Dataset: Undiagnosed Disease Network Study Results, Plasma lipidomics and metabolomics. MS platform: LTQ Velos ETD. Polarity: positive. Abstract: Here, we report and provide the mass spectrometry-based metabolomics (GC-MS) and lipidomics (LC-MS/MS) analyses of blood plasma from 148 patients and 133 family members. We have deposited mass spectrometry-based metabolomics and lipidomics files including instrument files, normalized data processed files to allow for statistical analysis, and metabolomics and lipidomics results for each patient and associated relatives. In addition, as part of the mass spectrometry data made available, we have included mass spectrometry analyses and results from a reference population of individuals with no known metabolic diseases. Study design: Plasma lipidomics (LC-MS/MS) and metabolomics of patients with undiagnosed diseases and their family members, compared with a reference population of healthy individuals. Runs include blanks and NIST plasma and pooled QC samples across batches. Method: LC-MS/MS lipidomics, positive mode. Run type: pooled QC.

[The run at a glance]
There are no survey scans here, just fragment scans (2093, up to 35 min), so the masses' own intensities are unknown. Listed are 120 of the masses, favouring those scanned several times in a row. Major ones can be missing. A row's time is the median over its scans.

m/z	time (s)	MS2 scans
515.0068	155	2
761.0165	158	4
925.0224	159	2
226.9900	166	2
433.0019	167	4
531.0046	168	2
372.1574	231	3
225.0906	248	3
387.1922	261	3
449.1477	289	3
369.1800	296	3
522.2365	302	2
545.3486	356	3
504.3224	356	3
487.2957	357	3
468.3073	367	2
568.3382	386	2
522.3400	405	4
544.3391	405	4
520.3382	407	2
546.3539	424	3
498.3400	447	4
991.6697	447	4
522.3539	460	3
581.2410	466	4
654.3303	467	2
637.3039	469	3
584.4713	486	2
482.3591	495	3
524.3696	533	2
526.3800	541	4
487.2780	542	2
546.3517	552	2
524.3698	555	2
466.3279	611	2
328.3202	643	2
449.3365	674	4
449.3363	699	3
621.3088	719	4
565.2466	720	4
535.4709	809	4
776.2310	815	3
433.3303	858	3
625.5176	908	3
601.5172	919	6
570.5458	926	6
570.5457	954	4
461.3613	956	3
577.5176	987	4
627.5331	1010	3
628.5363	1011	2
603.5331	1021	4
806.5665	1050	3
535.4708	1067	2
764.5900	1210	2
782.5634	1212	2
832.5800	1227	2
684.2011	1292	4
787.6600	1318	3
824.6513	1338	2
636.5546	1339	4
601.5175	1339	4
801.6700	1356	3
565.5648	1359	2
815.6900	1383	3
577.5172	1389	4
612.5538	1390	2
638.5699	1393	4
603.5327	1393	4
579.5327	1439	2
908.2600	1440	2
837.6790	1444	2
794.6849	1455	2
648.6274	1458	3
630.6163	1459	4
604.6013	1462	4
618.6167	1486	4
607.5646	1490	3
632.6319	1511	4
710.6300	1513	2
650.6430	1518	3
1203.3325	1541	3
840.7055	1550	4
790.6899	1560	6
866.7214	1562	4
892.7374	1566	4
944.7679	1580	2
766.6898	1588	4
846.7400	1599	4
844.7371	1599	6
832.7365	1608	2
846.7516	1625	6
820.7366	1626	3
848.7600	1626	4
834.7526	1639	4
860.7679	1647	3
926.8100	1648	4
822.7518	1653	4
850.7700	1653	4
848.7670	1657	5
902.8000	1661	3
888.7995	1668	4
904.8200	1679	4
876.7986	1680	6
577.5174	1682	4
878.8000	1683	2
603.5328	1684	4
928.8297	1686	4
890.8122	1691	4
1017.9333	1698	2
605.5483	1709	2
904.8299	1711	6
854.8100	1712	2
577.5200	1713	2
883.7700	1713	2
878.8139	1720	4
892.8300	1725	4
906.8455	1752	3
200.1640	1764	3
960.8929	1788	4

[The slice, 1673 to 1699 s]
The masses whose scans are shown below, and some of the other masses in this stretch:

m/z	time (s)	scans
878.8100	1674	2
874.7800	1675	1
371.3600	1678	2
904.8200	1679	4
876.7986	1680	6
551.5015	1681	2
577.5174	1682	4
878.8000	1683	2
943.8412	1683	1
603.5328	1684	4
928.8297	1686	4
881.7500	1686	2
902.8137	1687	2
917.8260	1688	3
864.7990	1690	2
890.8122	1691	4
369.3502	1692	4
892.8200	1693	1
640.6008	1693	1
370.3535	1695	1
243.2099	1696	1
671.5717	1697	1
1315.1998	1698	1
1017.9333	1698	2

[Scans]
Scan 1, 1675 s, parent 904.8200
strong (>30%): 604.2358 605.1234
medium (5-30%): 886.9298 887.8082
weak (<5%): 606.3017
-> Ion formula probably C57H108NO6+. The selected precursor is its M+2 isotope peak.

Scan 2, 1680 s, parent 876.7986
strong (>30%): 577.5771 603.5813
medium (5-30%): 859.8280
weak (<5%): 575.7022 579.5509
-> The ion is C55H106NO6+. A better scan would help confirm this. Confidence 0.98.

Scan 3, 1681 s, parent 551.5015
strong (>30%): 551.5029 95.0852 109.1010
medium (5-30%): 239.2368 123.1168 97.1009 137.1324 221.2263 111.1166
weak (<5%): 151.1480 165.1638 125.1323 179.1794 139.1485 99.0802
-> The ion is C35H67O4+. Confidence 1.00. Class: Glycerolipids.
Assigned peaks: m/z 95.0852 C7H11+; m/z 97.1009 C7H13+; m/z 109.1010 C8H13+; m/z 111.1166 C8H15+; m/z 123.1168 C9H15+; m/z 125.1323 C9H17+; m/z 137.1324 C10H17+; m/z 151.1480 C11H19+; m/z 165.1638 C12H21+; m/z 221.2263 C16H29+; m/z 239.2368 C16H31O+; m/z 551.5029 precursor

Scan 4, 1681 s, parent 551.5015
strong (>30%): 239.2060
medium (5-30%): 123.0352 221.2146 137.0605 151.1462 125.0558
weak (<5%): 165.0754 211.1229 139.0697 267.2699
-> The ion is C35H67O4+. A better scan would help confirm this. Some main peaks are unassigned, so the spectrum may be mixed.

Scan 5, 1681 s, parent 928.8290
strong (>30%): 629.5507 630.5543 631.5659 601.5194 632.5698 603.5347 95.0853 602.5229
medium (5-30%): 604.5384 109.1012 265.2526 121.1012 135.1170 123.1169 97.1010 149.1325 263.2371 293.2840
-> Lipid: TG 56:4 (C59H106O6, [M+NH4]+).
Assigned peaks: m/z 95.0853 C7H11+; m/z 97.1010 C7H13+; m/z 109.1012 C8H13+; m/z 121.1012 C9H13+; m/z 123.1169 C9H15+; m/z 135.1170 C10H15+; m/z 149.1325 C11H17+; m/z 263.2371 C18H31O+; m/z 265.2526 C18H33O+; m/z 293.2840 C20H37O+; m/z 601.5194 C39H69O4+; m/z 603.5347 C39H71O4+; m/z 629.5507 C41H73O4+; m/z 631.5659 C41H75O4+

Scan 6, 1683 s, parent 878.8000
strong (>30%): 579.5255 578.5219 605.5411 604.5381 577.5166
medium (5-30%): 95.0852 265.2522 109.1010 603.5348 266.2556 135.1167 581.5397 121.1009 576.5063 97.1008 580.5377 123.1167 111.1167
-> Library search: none. Formula: undetermined. By mass alone: 135.1167 C10H15+, 123.1167 C9H15+, 121.1009 C9H13+, 111.1167 C8H15+, 109.1010 C8H13+, 97.1008 C7H13+, 95.0852 C7H11+.

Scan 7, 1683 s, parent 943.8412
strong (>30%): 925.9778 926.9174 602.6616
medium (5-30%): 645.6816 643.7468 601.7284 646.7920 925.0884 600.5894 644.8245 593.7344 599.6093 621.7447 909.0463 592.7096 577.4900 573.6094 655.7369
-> Ion formula probably C59H111N2O6+. Another ion of the same compound would help confirm this.

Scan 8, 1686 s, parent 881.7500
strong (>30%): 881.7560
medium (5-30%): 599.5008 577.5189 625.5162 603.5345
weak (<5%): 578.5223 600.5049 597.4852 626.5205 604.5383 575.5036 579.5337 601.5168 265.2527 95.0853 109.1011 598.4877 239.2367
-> C55H102NaO6+; most likely C55H102O6 as [M+Na]+. No structure assigned. Confidence 0.96. Class: Glycerolipids.
Assigned peaks: m/z 95.0853 C7H11+; m/z 109.1011 C8H13+; m/z 239.2367 C16H31O+; m/z 265.2527 C18H33O+; m/z 575.5036 C37H67O4+; m/z 577.5189 C37H69O4+; m/z 597.4852 C37H66NaO4+; m/z 599.5008 C37H68NaO4+; m/z 603.5345 C39H71O4+; m/z 625.5162 C39H70NaO4+; m/z 881.7560 precursor

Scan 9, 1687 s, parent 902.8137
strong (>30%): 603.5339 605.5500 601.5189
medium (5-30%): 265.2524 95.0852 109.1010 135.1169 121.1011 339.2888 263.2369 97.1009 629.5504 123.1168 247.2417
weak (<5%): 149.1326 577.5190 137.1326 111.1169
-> Level 3: TG 54:3 | C57H104O6 | [M+NH4]+.
Assigned peaks: m/z 95.0852 C7H11+; m/z 97.1009 C7H13+; m/z 109.1010 C8H13+; m/z 121.1011 C9H13+; m/z 123.1168 C9H15+; m/z 135.1169 C10H15+; m/z 137.1326 C10H17+; m/z 149.1326 C11H17+; m/z 247.2417 C18H31+; m/z 263.2369 C18H31O+; m/z 265.2524 C18H33O+; m/z 339.2888 C21H39O3+; m/z 577.5190 C37H69O4+; m/z 601.5189 C39H69O4+; m/z 603.5339 C39H71O4+; m/z 605.5500 C39H73O4+; m/z 629.5504 C41H73O4+

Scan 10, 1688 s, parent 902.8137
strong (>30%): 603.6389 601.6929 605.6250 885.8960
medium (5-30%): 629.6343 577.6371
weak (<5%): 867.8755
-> The ion is C57H108NO6+. A better scan would help confirm this.

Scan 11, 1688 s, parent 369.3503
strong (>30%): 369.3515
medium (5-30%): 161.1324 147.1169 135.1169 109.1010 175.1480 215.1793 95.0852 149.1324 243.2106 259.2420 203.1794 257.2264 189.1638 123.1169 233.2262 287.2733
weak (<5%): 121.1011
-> The ion is C27H45+. Confidence 1.00. Class: Steroids and steroid derivatives.
Assigned peaks: m/z 95.0852 C7H11+; m/z 109.1010 C8H13+; m/z 121.1011 C9H13+; m/z 123.1169 C9H15+; m/z 135.1169 C10H15+; m/z 147.1169 C11H15+; m/z 149.1324 C11H17+; m/z 161.1324 C12H17+; m/z 175.1480 C13H19+ (loss of C14H26); m/z 189.1638 C14H21+ (loss of C13H24); m/z 203.1794 C15H23+ (loss of C12H22); m/z 215.1793 C16H23+ (loss of C11H22); m/z 233.2262 C17H29+ (loss of C10H16); m/z 243.2106 C18H27+ (loss of C9H18); m/z 257.2264 C19H29+ (loss of C8H16); m/z 259.2420 C19H31+ (loss of C8H14); m/z 287.2733 C21H35+ (loss of C6H10); m/z 369.3515 precursor

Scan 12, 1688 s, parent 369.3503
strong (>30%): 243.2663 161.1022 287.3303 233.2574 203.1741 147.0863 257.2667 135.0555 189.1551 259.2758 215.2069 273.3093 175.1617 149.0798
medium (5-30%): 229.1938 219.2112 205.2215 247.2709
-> Ion formula probably C27H45+. A better scan would help confirm this. Some main peaks are unassigned, so the spectrum may be mixed.

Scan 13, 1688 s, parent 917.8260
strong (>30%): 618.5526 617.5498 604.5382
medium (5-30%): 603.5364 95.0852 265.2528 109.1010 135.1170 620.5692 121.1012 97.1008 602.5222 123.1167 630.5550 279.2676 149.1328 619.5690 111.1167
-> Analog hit: TG 53:3 | [M+NH4]+ | delta +29.0265 | +CH3N. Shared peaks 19, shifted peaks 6. So [M+NH4]+ of C57H105NO6. The link is tentative.
Assigned peaks: m/z 95.0852 C7H11+; m/z 97.1008 C7H13+; m/z 109.1010 C8H13+; m/z 111.1167 C8H15+; m/z 121.1012 C9H13+; m/z 123.1167 C9H15+; m/z 135.1170 C10H15+; m/z 149.1328 C11H17+; m/z 265.2528 C18H33O+; m/z 279.2676 C19H35O+; m/z 603.5364 C39H71O4+; m/z 617.5498 C40H73O4+

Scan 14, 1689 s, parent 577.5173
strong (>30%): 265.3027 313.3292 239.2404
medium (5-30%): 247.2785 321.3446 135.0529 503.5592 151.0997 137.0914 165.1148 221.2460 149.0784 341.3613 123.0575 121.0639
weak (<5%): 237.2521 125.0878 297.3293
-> The ion is C37H69O4+. A better scan would help confirm this. Some main peaks are unassigned, so the spectrum may be mixed.

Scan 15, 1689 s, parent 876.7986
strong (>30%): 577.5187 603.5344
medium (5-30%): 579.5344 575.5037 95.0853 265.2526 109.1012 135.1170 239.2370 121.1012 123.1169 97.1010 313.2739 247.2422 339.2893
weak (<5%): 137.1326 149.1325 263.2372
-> [M+NH4]+ of TG 52:2, C55H102O6 (rule-based lipid annotation).
Assigned peaks: m/z 95.0853 C7H11+; m/z 97.1010 C7H13+; m/z 109.1012 C8H13+; m/z 121.1012 C9H13+; m/z 123.1169 C9H15+; m/z 135.1170 C10H15+; m/z 137.1326 C10H17+; m/z 149.1325 C11H17+; m/z 239.2370 C16H31O+; m/z 247.2422 C18H31+; m/z 263.2372 C18H31O+; m/z 265.2526 C18H33O+; m/z 313.2739 C19H37O3+; m/z 339.2893 C21H39O3+; m/z 575.5037 C37H67O4+; m/z 577.5187 C37H69O4+; m/z 579.5344 C37H71O4+; m/z 603.5344 C39H71O4+

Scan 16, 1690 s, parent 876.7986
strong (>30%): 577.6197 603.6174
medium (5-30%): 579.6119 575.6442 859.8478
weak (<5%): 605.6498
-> Ion formula probably C55H106NO6+. A better scan would help confirm this.

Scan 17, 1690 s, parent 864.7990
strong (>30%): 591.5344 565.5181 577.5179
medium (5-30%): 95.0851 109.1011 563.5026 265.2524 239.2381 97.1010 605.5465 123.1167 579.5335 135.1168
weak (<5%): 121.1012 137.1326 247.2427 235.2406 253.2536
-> triacylglycerol; TG 51:1; C54H102O6; [M+NH4]+. Sum composition; the individual chains are not resolved.
Assigned peaks: m/z 95.0851 C7H11+; m/z 97.1010 C7H13+; m/z 109.1011 C8H13+; m/z 121.1012 C9H13+; m/z 123.1167 C9H15+; m/z 135.1168 C10H15+; m/z 137.1326 C10H17+; m/z 247.2427 C18H31+; m/z 265.2524 C18H33O+; m/z 563.5026 C36H67O4+; m/z 565.5181 C36H69O4+; m/z 577.5179 C37H69O4+; m/z 579.5335 C37H71O4+; m/z 591.5344 C38H71O4+

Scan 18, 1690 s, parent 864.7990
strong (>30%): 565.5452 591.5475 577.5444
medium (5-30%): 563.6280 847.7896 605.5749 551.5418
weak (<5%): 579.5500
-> Ion formula probably C54H106NO6+.

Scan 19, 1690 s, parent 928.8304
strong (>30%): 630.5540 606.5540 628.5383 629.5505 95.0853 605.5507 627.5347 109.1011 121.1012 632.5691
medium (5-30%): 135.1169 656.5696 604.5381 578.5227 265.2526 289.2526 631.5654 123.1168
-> triacylglycerol; TG 56:4; C59H106O6; [M+NH4]+. Sum composition; the individual chains are not resolved.
Assigned peaks: m/z 95.0853 C7H11+; m/z 109.1011 C8H13+; m/z 121.1012 C9H13+; m/z 123.1168 C9H15+; m/z 135.1169 C10H15+; m/z 265.2526 C18H33O+; m/z 289.2526 C20H33O+; m/z 605.5507 C39H73O4+; m/z 627.5347 C41H71O4+; m/z 629.5505 C41H73O4+; m/z 631.5654 C41H75O4+

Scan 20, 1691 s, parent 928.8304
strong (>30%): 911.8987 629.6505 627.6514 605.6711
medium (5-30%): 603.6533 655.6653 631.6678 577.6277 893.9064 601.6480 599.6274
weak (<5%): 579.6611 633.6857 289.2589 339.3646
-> Ion formula probably C59H110NO6+.

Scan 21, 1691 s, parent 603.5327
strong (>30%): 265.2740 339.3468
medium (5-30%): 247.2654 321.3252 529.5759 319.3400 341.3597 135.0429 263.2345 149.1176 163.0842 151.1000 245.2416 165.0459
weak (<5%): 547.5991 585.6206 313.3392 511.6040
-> Ion formula probably C39H71O4+. A better scan would help confirm this.

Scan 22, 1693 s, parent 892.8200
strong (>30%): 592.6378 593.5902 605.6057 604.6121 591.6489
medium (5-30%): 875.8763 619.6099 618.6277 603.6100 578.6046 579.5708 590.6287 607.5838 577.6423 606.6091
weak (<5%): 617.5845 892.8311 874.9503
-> The ion is C56H108NO6+. The selected precursor is its M+2 isotope peak.

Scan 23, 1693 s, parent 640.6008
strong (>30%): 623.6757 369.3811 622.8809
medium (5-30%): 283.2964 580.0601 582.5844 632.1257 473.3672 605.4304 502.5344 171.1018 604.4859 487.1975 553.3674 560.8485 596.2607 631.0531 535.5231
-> Ion formula probably C43H78NO2+. A better scan would help confirm this. Some main peaks are unassigned, so the spectrum may be mixed.

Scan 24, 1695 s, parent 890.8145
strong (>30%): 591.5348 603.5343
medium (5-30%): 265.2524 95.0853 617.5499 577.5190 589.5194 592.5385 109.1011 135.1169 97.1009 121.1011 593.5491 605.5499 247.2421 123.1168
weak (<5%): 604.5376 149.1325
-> Level 3: TG 53:2 | C56H104O6 | [M+NH4]+.
Assigned peaks: m/z 95.0853 C7H11+; m/z 97.1009 C7H13+; m/z 109.1011 C8H13+; m/z 121.1011 C9H13+; m/z 123.1168 C9H15+; m/z 135.1169 C10H15+; m/z 149.1325 C11H17+; m/z 247.2421 C18H31+; m/z 265.2524 C18H33O+; m/z 577.5190 C37H69O4+; m/z 589.5194 C38H69O4+; m/z 591.5348 C38H71O4+; m/z 593.5491 C38H73O4+; m/z 603.5343 C39H71O4+; m/z 605.5499 C39H73O4+; m/z 617.5499 C40H73O4+

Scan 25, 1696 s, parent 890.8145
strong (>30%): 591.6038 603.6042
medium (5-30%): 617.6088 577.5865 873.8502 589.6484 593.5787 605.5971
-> The ion is C56H108NO6+. A better scan would help confirm this.

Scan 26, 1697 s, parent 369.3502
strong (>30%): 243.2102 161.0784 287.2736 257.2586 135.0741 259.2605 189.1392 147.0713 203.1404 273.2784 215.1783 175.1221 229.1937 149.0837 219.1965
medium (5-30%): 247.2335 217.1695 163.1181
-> Ion formula probably C27H45+. Some main peaks are unassigned, so the spectrum may be mixed.

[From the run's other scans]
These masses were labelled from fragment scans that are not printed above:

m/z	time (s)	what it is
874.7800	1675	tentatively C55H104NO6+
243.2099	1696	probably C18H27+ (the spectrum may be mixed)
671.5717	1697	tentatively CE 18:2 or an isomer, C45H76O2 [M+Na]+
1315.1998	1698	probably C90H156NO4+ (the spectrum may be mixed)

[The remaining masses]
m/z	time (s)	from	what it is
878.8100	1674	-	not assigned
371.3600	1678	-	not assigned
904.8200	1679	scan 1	perhaps an isotope peak of C57H108NO6+
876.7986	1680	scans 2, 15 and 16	TG 52:2, C55H102O6 [M+NH4]+
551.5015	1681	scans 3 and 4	C35H67O4+
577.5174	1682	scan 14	probably C37H69O4+ (the spectrum may be mixed)
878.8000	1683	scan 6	not assigned
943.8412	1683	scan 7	tentatively C59H111N2O6+
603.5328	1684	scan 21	tentatively C39H71O4+
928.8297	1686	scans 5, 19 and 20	TG 56:4, C59H106O6 [M+NH4]+
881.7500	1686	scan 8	probably C55H102O6 [M+Na]+
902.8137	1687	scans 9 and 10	TG 54:3, C57H104O6 [M+NH4]+
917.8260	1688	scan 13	probably C57H105NO6 [M+NH4]+
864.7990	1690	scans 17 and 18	TG 51:1, C54H102O6 [M+NH4]+
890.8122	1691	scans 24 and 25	TG 53:2, C56H104O6 [M+NH4]+
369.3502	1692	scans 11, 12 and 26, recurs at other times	C27H45+ (perhaps background, or a peak's tail)
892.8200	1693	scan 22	perhaps an isotope peak of C56H108NO6+
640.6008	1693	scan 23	tentatively C43H78NO2+ (the spectrum may be mixed)
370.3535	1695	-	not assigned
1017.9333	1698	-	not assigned